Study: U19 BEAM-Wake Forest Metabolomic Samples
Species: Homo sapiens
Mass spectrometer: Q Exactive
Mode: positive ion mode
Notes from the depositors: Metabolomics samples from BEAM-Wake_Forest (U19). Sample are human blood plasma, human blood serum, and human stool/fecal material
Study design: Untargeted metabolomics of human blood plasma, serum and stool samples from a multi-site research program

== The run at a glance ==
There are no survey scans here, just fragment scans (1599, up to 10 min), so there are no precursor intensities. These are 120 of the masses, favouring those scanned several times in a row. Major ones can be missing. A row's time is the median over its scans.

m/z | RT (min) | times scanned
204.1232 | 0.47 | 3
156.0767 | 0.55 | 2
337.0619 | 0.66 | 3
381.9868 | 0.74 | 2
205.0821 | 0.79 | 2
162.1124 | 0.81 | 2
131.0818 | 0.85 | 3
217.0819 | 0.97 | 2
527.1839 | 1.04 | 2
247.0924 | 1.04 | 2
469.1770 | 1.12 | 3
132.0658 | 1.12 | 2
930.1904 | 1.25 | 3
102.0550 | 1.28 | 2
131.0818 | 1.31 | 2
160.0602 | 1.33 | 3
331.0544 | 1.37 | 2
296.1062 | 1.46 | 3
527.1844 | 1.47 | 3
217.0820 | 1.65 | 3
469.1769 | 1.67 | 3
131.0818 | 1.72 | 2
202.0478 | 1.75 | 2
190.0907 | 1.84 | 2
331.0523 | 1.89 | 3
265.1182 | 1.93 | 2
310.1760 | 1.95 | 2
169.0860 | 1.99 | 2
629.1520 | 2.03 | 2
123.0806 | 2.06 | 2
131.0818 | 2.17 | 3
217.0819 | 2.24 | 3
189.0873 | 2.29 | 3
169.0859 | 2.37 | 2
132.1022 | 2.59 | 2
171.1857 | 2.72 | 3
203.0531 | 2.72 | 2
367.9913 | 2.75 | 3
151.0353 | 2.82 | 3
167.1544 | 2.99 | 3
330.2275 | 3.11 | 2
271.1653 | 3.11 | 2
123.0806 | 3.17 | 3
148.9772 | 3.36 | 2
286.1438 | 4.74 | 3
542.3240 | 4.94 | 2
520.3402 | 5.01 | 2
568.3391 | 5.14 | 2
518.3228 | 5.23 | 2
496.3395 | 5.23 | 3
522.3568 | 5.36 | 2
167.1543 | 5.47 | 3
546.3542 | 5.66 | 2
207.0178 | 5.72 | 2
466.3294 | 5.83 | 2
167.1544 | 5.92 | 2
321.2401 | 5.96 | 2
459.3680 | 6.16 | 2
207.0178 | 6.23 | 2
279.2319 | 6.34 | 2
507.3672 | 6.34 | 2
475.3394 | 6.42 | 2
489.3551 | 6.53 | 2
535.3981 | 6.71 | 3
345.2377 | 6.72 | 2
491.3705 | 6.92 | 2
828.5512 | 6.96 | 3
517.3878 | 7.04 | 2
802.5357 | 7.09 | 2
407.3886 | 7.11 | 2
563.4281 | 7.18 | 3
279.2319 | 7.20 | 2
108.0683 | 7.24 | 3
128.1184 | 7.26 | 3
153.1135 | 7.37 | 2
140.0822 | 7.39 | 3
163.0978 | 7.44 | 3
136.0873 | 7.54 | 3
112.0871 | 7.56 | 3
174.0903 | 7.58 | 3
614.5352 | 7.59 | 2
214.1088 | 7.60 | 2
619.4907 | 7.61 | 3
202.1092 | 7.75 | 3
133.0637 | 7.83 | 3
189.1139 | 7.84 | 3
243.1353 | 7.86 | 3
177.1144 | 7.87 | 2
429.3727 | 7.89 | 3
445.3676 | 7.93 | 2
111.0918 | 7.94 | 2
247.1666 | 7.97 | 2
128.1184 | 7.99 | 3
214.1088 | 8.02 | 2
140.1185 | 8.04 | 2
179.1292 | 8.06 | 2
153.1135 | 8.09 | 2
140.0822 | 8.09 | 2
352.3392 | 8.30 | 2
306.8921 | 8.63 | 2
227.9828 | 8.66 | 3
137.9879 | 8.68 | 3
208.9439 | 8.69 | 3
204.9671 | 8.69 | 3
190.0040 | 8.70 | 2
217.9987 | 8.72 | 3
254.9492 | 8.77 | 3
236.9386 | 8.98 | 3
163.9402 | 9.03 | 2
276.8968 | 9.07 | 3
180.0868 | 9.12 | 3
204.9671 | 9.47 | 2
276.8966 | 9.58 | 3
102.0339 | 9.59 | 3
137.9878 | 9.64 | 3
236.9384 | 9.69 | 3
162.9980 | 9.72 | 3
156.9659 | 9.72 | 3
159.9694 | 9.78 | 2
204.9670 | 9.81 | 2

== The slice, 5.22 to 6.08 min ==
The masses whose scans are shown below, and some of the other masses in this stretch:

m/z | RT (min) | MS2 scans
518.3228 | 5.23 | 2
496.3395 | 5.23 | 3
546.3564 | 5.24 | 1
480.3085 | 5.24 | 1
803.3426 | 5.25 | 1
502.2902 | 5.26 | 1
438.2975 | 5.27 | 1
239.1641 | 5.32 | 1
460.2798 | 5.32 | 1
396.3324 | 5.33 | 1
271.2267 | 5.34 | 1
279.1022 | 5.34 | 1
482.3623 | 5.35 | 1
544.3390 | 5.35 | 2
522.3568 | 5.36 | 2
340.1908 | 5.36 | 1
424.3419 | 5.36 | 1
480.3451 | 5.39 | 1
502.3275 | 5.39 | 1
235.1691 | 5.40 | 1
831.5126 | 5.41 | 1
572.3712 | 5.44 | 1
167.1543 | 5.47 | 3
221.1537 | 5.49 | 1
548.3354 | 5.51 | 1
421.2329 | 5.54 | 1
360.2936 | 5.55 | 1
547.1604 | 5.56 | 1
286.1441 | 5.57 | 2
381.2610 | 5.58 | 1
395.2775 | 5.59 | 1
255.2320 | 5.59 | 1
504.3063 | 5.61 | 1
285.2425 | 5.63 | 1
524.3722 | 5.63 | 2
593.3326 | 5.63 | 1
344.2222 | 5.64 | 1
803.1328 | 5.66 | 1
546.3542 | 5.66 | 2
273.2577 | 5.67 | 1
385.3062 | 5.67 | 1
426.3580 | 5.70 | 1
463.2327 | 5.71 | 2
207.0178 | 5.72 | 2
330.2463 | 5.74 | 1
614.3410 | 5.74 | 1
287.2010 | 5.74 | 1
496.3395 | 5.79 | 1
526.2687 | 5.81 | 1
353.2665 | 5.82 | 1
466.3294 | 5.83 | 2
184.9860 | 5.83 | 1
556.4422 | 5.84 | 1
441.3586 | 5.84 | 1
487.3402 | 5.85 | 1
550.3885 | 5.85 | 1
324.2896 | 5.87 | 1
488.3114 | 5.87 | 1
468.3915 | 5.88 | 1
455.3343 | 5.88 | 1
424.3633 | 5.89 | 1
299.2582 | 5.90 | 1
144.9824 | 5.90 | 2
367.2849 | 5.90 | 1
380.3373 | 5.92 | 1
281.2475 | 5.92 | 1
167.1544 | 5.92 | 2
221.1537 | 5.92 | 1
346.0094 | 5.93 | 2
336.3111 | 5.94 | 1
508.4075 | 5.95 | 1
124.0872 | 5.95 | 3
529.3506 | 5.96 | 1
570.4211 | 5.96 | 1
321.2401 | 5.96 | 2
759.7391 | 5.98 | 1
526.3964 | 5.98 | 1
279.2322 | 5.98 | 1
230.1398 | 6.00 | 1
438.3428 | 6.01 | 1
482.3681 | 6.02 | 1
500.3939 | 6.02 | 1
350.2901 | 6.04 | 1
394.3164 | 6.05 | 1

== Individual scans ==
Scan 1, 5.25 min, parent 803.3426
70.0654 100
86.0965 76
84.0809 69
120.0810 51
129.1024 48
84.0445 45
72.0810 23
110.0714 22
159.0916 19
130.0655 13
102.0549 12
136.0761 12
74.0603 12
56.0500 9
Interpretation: Small ions: 159.0916 C10H11N2+, 136.0761 C8H10NO+, 130.0655 C9H8N+, 129.1024 C6H13N2O+, 120.0810 C8H10N+, 110.0714 C5H8N3+, 102.0549 C4H8NO2+, 86.0965 C5H12N+, 84.0809 C5H10N+, 84.0445 C4H6NO+, 74.0603 C3H8NO+, 72.0810 C4H10N+, 70.0654 C4H8N+, 56.0500 C3H6N+.

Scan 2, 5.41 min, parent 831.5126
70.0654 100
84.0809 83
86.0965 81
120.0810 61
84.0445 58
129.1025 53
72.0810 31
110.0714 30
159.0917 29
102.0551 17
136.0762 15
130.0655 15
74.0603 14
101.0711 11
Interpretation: Small ions: 159.0917 C10H11N2+, 136.0762 C8H10NO+, 130.0655 C9H8N+, 129.1025 C6H13N2O+, 120.0810 C8H10N+, 110.0714 C5H8N3+, 102.0551 C4H8NO2+, 101.0711 C4H9N2O+, 86.0965 C5H12N+, 84.0809 C5H10N+, 84.0445 C4H6NO+, 74.0603 C3H8NO+, 72.0810 C4H10N+, 70.0654 C4H8N+.

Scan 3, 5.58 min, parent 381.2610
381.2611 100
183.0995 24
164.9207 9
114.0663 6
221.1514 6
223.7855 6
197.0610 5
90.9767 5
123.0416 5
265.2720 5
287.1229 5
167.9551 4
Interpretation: Ion formula probably C20H38NaO5+. Another ion of the same compound would help confirm this.

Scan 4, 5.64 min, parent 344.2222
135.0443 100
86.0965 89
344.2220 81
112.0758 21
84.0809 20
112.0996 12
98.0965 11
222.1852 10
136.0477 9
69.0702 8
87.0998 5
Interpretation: Neutral formula C21H29NO3 ([M+H]+); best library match Piperolein B, SMILES O=C(CCCCCCC=Cc1ccc2c(c1)OCO2)N1CCCCC1. A positional isomer or stereoisomer could give the same spectrum. Class: Organoheterocyclic compounds / Benzodioxoles.
Peaks: 69.0702: C5H9+; 84.0809: C5H10N+ tetrahydropyridinium (piperidine type); 86.0965: C5H12N+ (piece *N1CCCCC1); 98.0965: C6H12N+; 112.0758: C6H10NO+ (piece *C(=O)N1CCCCC1); 135.0443: C8H7O2+; 222.1852: C14H24NO+ (piece *C=CCCCCCCC(=O)N1CCCCC1); 344.2220: C21H30NO3+ (precursor)

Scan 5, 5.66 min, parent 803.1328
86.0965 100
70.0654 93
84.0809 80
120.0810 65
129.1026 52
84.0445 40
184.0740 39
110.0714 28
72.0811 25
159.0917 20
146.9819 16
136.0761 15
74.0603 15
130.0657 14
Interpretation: Small ions: 159.0917 C10H11N2+, 136.0761 C8H10NO+, 130.0657 C9H8N+, 129.1026 C6H13N2O+, 120.0810 C8H10N+, 110.0714 C5H8N3+, 86.0965 C5H12N+, 84.0809 C5H10N+, 84.0445 C4H6NO+, 74.0603 C3H8NO+, 72.0811 C4H10N+, 70.0654 C4H8N+.

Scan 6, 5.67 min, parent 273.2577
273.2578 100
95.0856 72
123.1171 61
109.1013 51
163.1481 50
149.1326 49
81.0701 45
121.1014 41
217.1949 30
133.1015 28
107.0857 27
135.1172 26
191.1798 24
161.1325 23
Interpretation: The ion is C20H33+. (p = 1.00).
Peaks: 81.0701: C6H9+; 95.0856: C7H11+; 107.0857: C8H11+; 109.1013: C8H13+; 121.1014: C9H13+; 123.1171: C9H15+; 133.1015: C10H13+; 135.1172: C10H15+; 149.1326: C11H17+; 161.1325: C12H17+; 163.1481: C12H19+; 191.1798: C14H23+; 217.1949: C16H25+; 273.2578: C20H33+ (precursor)

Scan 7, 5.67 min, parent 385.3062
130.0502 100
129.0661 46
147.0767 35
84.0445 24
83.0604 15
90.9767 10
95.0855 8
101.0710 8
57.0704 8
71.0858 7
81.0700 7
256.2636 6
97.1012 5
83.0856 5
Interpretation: Level 2: Gln-C16:0 | C21H40N2O4 | [M+H]+ | CCCCCCCCCCCCCCCC(=O)NC(CCC(N)=O)C(=O)O Chain isomers are possible.
Peaks: 81.0700: C6H9+; 83.0604: C4H7N2+; 83.0856: C6H11+; 84.0445: C4H6NO+; 95.0855: C7H11+; 97.1012: C7H13+; 101.0710: C4H9N2O+; 129.0661: C5H9N2O2+; 130.0502: C5H8NO3+; 147.0767: C5H11N2O3+; 256.2636: C16H34NO+

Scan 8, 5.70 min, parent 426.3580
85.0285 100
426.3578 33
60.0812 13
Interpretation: The ion is C25H48NO4+. (p = 1.00). Likely class: Fatty Acyls.
Peaks: 60.0812: C3H10N+; 85.0285: C4H5O2+; 426.3578: C25H48NO4+ (precursor)

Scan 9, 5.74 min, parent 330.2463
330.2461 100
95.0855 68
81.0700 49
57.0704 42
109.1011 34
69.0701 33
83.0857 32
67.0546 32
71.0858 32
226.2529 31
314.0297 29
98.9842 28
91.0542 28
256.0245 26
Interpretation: Ion formula probably C18H36NO2S+. (p = 0.56).
Peaks: 57.0704: C4H9+; 67.0546: C5H7+; 69.0701: C5H9+; 71.0858: C5H11+; 81.0700: C6H9+; 83.0857: C6H11+; 91.0542: C7H7+; 95.0855: C7H11+; 109.1011: C8H13+; 226.2529: C15H32N+; 330.2461: C18H36NO2S+ (precursor)

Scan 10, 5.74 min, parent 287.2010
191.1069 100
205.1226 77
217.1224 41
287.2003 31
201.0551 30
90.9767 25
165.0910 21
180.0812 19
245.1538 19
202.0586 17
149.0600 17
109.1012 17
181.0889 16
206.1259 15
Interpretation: The ion is C19H27O2+. May be an in-source fragment. (p = 0.99).
Peaks: 109.1012: C8H13+; 149.0600: C9H9O2+; 165.0910: C10H13O2+; 191.1069: C12H15O2+; 205.1226: C13H17O2+; 217.1224: C14H17O2+; 245.1538: C16H21O2+; 287.2003: C19H27O2+ (precursor)

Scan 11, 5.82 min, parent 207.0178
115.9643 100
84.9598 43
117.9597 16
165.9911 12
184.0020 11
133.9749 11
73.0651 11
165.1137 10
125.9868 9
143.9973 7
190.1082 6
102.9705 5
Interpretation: Reads as inorganic or metal-containing ion. This scan alone may not settle the call. (p = 0.78)

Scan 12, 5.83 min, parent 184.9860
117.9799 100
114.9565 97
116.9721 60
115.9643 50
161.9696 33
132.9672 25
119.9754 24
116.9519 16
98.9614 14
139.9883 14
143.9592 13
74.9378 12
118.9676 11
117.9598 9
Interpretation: Reads as inorganic or metal-containing ion. (p = 0.80)

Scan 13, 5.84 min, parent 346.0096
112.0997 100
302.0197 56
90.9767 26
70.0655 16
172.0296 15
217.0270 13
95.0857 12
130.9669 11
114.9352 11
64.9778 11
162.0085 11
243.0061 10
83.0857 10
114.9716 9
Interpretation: Reads as iron adduct ion (FeC10H14N2O8+). (p = 0.71)

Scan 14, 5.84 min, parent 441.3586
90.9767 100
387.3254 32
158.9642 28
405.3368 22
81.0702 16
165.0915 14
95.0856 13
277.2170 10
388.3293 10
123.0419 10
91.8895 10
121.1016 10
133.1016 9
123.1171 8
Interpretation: Losses from the precursor: 2 H2O to 405.3368. Small ions: 165.0915 C10H13O2+, 133.1016 C10H13+, 123.1171 C9H15+, 121.1016 C9H13+, 95.0856 C7H11+, 81.0702 C6H9+.

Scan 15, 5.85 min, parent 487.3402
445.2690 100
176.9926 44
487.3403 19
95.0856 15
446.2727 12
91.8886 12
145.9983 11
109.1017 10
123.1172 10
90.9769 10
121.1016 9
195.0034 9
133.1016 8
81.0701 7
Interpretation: Small ions: 133.1016 C10H13+, 123.1172 C9H15+, 121.1016 C9H13+, 109.1017 C8H13+, 95.0856 C7H11+, 81.0701 C6H9+.

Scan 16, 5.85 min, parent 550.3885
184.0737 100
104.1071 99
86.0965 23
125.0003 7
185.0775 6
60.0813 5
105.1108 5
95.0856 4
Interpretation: [M+H]+ of LPC 20:1, C28H56NO7P (rule-based lipid annotation). Double-bond position and branching are not determined.
Peaks: 60.0813: C3H10N+; 86.0965: C5H12N+; 95.0856: C7H11+; 104.1071: C5H14NO+; 125.0003: C2H6O4P+; 184.0737: C5H15NO4P+

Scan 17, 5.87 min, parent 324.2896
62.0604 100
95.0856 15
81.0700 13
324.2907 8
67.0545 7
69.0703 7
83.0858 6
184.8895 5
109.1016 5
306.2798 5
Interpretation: [M+H]+ of NAE 18:2, C20H37NO2. (p = 0.92).
Peaks: 62.0604: C2H8NO+; 67.0545: C5H7+; 69.0703: C5H9+; 81.0700: C6H9+; 83.0858: C6H11+; 95.0856: C7H11+; 109.1016: C8H13+; 306.2798: C20H36NO+; 324.2907: C20H38NO2+ (precursor)

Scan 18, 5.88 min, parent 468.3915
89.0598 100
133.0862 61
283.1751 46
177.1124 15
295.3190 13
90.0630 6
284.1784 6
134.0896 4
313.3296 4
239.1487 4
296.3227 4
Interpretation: C24H54NO7+; most likely C24H50O7 as [M+NH4]+. No structure assigned. (p = 0.90). Likely class: Organooxygen compounds.
Candidates for C24H50O7 [M+NH4]+, with the chance of each: Hexaethylene glycol monododecyl ether, CCCCCCCCCCCCOCCOCCOCCOCCOCCOCCO: 15%; CCCCCCCCCCC(C)OCCOCCOCCOCCOCCOCCO (in silico): 5%; CCCCCCCC(CCCC)OCCOCCOCCOCCOCCOCCO: 4%; something else: 76%
Peaks: 239.1487: C10H23O6+; 283.1751: C12H27O7+

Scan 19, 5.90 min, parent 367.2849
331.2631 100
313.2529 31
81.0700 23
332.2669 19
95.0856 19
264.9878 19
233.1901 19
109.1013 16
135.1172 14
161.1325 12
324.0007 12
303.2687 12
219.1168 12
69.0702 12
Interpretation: The ion is C22H39O4+. (p = 0.99).
Peaks: 69.0702: C5H9+; 81.0700: C6H9+; 95.0856: C7H11+; 109.1013: C8H13+; 135.1172: C10H15+; 161.1325: C12H17+; 233.1901: C16H25O+; 303.2687: C21H35O+; 313.2529: C22H33O+; 331.2631: C22H35O2+

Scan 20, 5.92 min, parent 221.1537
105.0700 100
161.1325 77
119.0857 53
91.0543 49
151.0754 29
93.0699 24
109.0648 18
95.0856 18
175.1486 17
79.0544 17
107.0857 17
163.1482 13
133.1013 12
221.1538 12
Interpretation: Level 3: related to the [M+H-H2O]+ ion of Dihydrojasmonic Acid, CCCCCC1C(=O)CCC1CC(=O)O, with +C2H2 (+26.0157 Da). That gives C14H21O2+. Most simply C2H2 more (two carbons and a double bond), position undetermined. The formula is firmer than the structure.
Peaks: 79.0544: C6H7+; 91.0543: C7H7+; 93.0699: C7H9+; 95.0856: C7H11+; 105.0700: C8H9+; 107.0857: C8H11+; 109.0648: C7H9O+; 119.0857: C9H11+; 133.1013: C10H13+; 151.0754: C9H11O2+; 161.1325: C12H17+; 175.1486: C13H19+; 221.1538: C14H21O2+ (precursor)

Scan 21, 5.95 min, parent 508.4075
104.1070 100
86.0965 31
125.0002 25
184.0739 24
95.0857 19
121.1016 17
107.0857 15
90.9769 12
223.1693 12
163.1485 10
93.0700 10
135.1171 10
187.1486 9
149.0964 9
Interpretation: Small ions: 163.1485 C12H19+, 149.0964 C10H13O+, 135.1171 C10H15+, 121.1016 C9H13+, 107.0857 C8H11+, 104.1070 C5H14NO+, 95.0857 C7H11+, 93.0700 C7H9+, 86.0965 C5H12N+.

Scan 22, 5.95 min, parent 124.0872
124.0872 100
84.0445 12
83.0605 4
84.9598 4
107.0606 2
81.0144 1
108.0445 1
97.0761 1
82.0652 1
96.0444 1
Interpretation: Ion formula probably C6H10N3+.

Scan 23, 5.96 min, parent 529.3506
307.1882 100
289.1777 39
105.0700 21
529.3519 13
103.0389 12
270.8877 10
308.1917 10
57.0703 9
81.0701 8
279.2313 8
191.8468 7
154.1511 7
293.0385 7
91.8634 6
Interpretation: Ion formula probably C30H50NaO6+. (p = 0.62).
Peaks: 57.0703: C4H9+; 81.0701: C6H9+; 103.0389: C4H7O3+; 105.0700: C8H9+; 279.2313: C18H31O2+; 289.1777: C16H26NaO3+; 307.1882: C16H28NaO4+; 529.3519: C30H50NaO6+ (precursor)

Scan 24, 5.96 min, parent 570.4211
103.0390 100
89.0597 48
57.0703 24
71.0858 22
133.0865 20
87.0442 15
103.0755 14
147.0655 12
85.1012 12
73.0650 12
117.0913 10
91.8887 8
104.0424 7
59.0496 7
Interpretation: Tentatively CCCCCCCCCCCCOCCOCCOCCOCCOCCOCCOCCOCC(=O)O or a related isomer (C28H56O10, [M+NH4]+). (p = 0.53).
Peaks: 57.0703: C4H9+; 59.0496: C3H7O+; 71.0858: C5H11+; 73.0650: C4H9O+; 85.1012: C6H13+; 87.0442: C4H7O2+; 89.0597: C4H9O2+; 103.0390: C4H7O3+; 103.0755: C5H11O2+; 117.0913: C6H13O2+; 133.0865: C6H13O3+; 147.0655: C6H11O4+

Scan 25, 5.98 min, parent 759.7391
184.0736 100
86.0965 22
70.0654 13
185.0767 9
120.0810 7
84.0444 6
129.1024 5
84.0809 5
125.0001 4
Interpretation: Small ions: 129.1024 C6H13N2O+, 120.0810 C8H10N+, 86.0965 C5H12N+, 84.0809 C5H10N+, 84.0444 C4H6NO+, 70.0654 C4H8N+.

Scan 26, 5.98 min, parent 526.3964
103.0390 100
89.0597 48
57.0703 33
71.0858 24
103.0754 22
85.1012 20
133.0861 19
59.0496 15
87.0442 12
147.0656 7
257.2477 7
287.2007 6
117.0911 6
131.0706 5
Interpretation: Tentatively CCCCCCCCCCCCOCCOCCOCCOCCOCCOCCOCC(=O)O or a related isomer (C26H52O9, [M+NH4]+). (p = 0.61). Likely class: Carboxylic acids and derivatives.
Peaks: 57.0703: C4H9+; 59.0496: C3H7O+; 71.0858: C5H11+; 85.1012: C6H13+; 87.0442: C4H7O2+; 89.0597: C4H9O2+; 103.0390: C4H7O3+; 103.0754: C5H11O2+; 117.0911: C6H13O2+; 131.0706: C6H11O3+; 133.0861: C6H13O3+; 147.0656: C6H11O4+; 257.2477: C16H33O2+; 287.2007: C19H27O2+

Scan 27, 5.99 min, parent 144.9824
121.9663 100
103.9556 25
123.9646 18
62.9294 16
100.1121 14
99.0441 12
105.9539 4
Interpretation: Reads as inorganic or metal-containing ion. (p = 0.80)

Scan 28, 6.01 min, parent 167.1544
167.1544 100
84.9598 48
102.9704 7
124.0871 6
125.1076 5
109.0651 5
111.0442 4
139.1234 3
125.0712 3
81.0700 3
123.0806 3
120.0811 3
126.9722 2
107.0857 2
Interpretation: Ion formula probably C10H19N2+. The call may need more than this one scan.

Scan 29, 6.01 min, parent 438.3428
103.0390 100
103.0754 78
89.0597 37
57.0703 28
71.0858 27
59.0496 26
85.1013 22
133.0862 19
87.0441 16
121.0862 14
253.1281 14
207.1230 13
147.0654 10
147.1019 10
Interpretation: C22H48NO7+; most likely C22H44O7 as [M+NH4]+. No structure assigned. (p = 0.98).
Candidates for C22H44O7 [M+NH4]+, with the chance of each: 3,6,9,12,15-Pentaoxaheptacosanoicacid, CCCCCCCCCCCCOCCOCCOCCOCCOCC(=O)O: 49%; something else: 51%
Peaks: 57.0703: C4H9+; 59.0496: C3H7O+; 71.0858: C5H11+; 85.1013: C6H13+; 87.0441: C4H7O2+; 89.0597: C4H9O2+; 103.0390: C4H7O3+; 103.0754: C5H11O2+; 121.0862: C5H13O3+; 133.0862: C6H13O3+; 147.0654: C6H11O4+; 147.1019: C7H15O3+; 207.1230: C9H19O5+; 253.1281: C10H21O7+

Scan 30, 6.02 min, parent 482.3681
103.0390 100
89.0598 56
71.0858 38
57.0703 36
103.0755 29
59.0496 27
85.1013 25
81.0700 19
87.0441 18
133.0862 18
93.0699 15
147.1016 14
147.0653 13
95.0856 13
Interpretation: C24H52NO8+; most likely C24H48O8 as [M+NH4]+. No structure assigned. (p = 0.93).
Candidates for C24H48O8 [M+NH4]+, with the chance of each: 3,6,9,12,15,18-Hexaoxatriacontanoic acid, CCCCCCCCCCCCOCCOCCOCCOCCOCCOCC(=O)O: 24%; CCCCCCCCOCCOCCOCCOCCOCCOCC(=O)OC(C)(C)C: 7%; something else: 69%
Peaks: 57.0703: C4H9+; 59.0496: C3H7O+; 71.0858: C5H11+; 81.0700: C6H9+; 85.1013: C6H13+; 87.0441: C4H7O2+; 89.0598: C4H9O2+; 93.0699: C7H9+; 95.0856: C7H11+; 103.0390: C4H7O3+; 103.0755: C5H11O2+; 133.0862: C6H13O3+; 147.0653: C6H11O4+; 147.1016: C7H15O3+

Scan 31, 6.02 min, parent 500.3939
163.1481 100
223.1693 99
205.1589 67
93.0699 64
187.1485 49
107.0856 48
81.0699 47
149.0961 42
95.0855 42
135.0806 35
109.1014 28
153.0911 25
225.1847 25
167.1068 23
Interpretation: C28H54NO6+; most likely C28H50O6 as [M+NH4]+. No structure assigned. (p = 0.99).
Peaks: 81.0699: C6H9+; 93.0699: C7H9+; 95.0855: C7H11+; 107.0856: C8H11+; 109.1014: C8H13+; 135.0806: C9H11O+; 149.0961: C10H13O+; 153.0911: C9H13O2+; 163.1481: C12H19+; 167.1068: C10H15O2+; 187.1485: C14H19+; 205.1589: C14H21O+; 223.1693: C14H23O2+; 225.1847: C14H25O2+

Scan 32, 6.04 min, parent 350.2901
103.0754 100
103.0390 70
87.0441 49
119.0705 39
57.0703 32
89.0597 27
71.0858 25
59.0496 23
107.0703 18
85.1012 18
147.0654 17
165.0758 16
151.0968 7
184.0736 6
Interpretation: C18H40NO5+; most likely C18H36O5 as [M+NH4]+. No structure assigned. (p = 0.94).
Peaks: 57.0703: C4H9+; 59.0496: C3H7O+; 71.0858: C5H11+; 85.1012: C6H13+; 87.0441: C4H7O2+; 103.0390: C4H7O3+; 103.0754: C5H11O2+; 107.0703: C4H11O3+; 119.0705: C5H11O3+; 147.0654: C6H11O4+; 151.0968: C6H15O4+; 165.0758: C6H13O5+

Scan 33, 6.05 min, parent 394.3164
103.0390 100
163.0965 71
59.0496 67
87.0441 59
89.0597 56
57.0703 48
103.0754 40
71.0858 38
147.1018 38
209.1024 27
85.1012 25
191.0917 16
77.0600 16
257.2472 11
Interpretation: C20H44NO6+; most likely C20H40O6 as [M+NH4]+. No structure assigned. (p = 0.96).
Candidates for C20H40O6 [M+NH4]+, with the chance of each: 2-[2-[2-(2-dodecoxyethoxy)ethoxy]ethoxy]acetic acid, CCCCCCCCCCCCOCCOCCOCCOCC(=O)O: 44%; something else: 56%
Peaks: 57.0703: C4H9+; 59.0496: C3H7O+; 71.0858: C5H11+; 77.0600: C3H9O2+; 85.1012: C6H13+; 87.0441: C4H7O2+; 89.0597: C4H9O2+; 103.0390: C4H7O3+; 103.0754: C5H11O2+; 147.1018: C7H15O3+; 163.0965: C7H15O4+; 191.0917: C8H15O5+; 209.1024: C8H17O6+; 257.2472: C16H33O2+

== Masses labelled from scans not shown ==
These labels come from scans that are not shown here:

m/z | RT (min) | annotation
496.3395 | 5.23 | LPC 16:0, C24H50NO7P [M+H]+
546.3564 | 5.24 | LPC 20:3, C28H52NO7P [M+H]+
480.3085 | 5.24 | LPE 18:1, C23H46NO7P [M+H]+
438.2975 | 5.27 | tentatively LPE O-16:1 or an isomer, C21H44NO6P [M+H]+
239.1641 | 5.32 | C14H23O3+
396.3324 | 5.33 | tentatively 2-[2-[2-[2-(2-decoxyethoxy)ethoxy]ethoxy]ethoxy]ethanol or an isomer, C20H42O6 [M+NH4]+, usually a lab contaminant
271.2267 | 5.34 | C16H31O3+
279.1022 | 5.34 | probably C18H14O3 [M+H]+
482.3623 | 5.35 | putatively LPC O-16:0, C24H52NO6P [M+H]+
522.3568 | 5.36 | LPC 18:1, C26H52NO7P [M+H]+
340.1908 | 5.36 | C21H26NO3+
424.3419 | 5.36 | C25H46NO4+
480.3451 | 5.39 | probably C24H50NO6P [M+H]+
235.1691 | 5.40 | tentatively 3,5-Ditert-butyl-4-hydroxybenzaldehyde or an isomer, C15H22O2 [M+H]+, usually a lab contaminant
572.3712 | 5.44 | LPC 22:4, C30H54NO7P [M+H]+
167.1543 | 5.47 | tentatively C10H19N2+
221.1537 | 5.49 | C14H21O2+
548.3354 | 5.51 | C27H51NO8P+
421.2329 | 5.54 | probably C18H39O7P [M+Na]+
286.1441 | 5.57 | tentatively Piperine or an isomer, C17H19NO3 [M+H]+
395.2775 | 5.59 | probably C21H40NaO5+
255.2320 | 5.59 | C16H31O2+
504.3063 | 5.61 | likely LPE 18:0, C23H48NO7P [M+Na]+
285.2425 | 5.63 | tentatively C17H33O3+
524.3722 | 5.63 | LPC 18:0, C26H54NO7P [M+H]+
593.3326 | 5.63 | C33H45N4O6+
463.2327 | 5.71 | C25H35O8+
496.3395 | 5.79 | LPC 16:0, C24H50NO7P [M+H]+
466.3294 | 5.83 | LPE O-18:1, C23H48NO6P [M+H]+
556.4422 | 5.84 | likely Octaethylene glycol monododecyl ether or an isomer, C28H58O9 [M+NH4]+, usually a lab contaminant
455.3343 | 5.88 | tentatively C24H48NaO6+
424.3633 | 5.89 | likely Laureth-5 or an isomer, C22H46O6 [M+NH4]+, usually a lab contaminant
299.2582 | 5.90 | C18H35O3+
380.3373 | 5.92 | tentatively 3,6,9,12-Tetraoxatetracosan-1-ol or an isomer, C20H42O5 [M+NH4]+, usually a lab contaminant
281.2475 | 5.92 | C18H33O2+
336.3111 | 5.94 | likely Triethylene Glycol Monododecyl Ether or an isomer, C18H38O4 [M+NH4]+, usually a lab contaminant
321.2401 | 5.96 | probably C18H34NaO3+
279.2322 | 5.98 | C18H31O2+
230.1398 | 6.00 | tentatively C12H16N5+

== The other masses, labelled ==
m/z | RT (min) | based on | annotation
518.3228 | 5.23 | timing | probably [M+Na]+ of the molecule that gives 496.3395 (LPC 16:0)
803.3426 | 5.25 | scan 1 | unassigned
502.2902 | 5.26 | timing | probably [M+Na]+ of the molecule that gives 480.3085 (LPE 18:1)
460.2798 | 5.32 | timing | probably [M+Na]+ of the molecule that gives 438.2975 (tentatively LPE O-16:1 or an isomer)
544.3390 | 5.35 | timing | probably [M+Na]+ of the molecule that gives 522.3568 (LPC 18:1)
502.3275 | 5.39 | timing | probably [M+Na]+ of the molecule that gives 480.3451 (C24H50NO6P)
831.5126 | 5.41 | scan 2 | unassigned
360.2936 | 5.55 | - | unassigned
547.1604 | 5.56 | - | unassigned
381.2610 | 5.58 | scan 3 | tentatively C20H38NaO5+
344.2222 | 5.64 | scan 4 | putatively Piperolein B, C21H29NO3 [M+H]+
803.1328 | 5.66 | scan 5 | unassigned
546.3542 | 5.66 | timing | probably [M+Na]+ of the molecule that gives 524.3722 (LPC 18:0)
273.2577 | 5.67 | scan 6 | C20H33+
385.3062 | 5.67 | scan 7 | putatively Gln-C16:0 or an isomer, C21H40N2O4 [M+H]+
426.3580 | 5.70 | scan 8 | C25H48NO4+
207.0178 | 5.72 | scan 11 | probably an inorganic or metal-containing ion
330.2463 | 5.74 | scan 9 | tentatively C18H36NO2S+
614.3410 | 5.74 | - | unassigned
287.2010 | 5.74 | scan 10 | C19H27O2+
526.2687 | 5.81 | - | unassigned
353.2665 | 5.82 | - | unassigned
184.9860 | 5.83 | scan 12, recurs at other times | probably an inorganic or metal-containing ion (perhaps background, or a peak's tail)
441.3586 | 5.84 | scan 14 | unassigned
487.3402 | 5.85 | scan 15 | unassigned
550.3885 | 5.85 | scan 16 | LPC 20:1, C28H56NO7P [M+H]+
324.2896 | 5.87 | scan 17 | NAE 18:2, C20H37NO2 [M+H]+
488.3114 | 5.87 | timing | probably [M+Na]+ of the molecule that gives 466.3294 (LPE O-18:1)
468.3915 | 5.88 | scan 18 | probably C24H50O7 [M+NH4]+
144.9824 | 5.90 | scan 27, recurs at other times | probably an inorganic or metal-containing ion (perhaps background, or a peak's tail)
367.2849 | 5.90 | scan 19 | C22H39O4+
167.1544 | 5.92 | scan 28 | tentatively C10H19N2+
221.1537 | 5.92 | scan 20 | C14H21O2+
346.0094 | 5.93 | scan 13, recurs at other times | probably an iron adduct ion (perhaps background, or a peak's tail)
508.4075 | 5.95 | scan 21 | unassigned
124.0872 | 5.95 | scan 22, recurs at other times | tentatively C6H10N3+ (perhaps background, or a peak's tail)
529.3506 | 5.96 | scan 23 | tentatively C30H50NaO6+
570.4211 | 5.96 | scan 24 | tentatively CCCCCCCCCCCCOCCOCCOCCOCCOCCOCCOCCOCC(=O)O or an isomer, C28H56O10 [M+NH4]+, usually a lab contaminant
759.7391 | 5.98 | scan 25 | unassigned
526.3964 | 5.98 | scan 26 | tentatively CCCCCCCCCCCCOCCOCCOCCOCCOCCOCCOCC(=O)O or an isomer, C26H52O9 [M+NH4]+, usually a lab contaminant
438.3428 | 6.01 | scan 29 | probably C22H44O7 [M+NH4]+
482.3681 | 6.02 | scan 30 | probably C24H48O8 [M+NH4]+
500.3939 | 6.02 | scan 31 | probably C28H50O6 [M+NH4]+
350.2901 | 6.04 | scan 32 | probably C18H36O5 [M+NH4]+
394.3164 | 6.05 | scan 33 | probably C20H40O6 [M+NH4]+

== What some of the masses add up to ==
- At 5.23 min, 2 masses probably come from one molecule, LPC 16:0 (C24H50NO7P): 496.3395 [M+H]+ and 518.3228 [M+Na]+.
- At 5.24 min, 2 masses probably come from one molecule, LPE 18:1 (C23H46NO7P): 480.3085 [M+H]+ and 502.2902 [M+Na]+.
- At 5.27 min, 2 masses probably come from one molecule, tentatively LPE O-16:1 or an isomer (C21H44NO6P): 438.2975 [M+H]+ and 460.2798 [M+Na]+.
- At 5.36 min, 2 masses probably come from one molecule, LPC 18:1 (C26H52NO7P): 522.3568 [M+H]+ and 544.3390 [M+Na]+.
- At 5.39 min, 2 masses probably come from one molecule, C24H50NO6P: 480.3451 [M+H]+ and 502.3275 [M+Na]+.
- At 5.63 min, 2 masses probably come from one molecule, LPC 18:0 (C26H54NO7P): 524.3722 [M+H]+ and 546.3542 [M+Na]+.
- At 5.83 min, 2 masses probably come from one molecule, LPE O-18:1 (C23H48NO6P): 466.3294 [M+H]+ and 488.3114 [M+Na]+.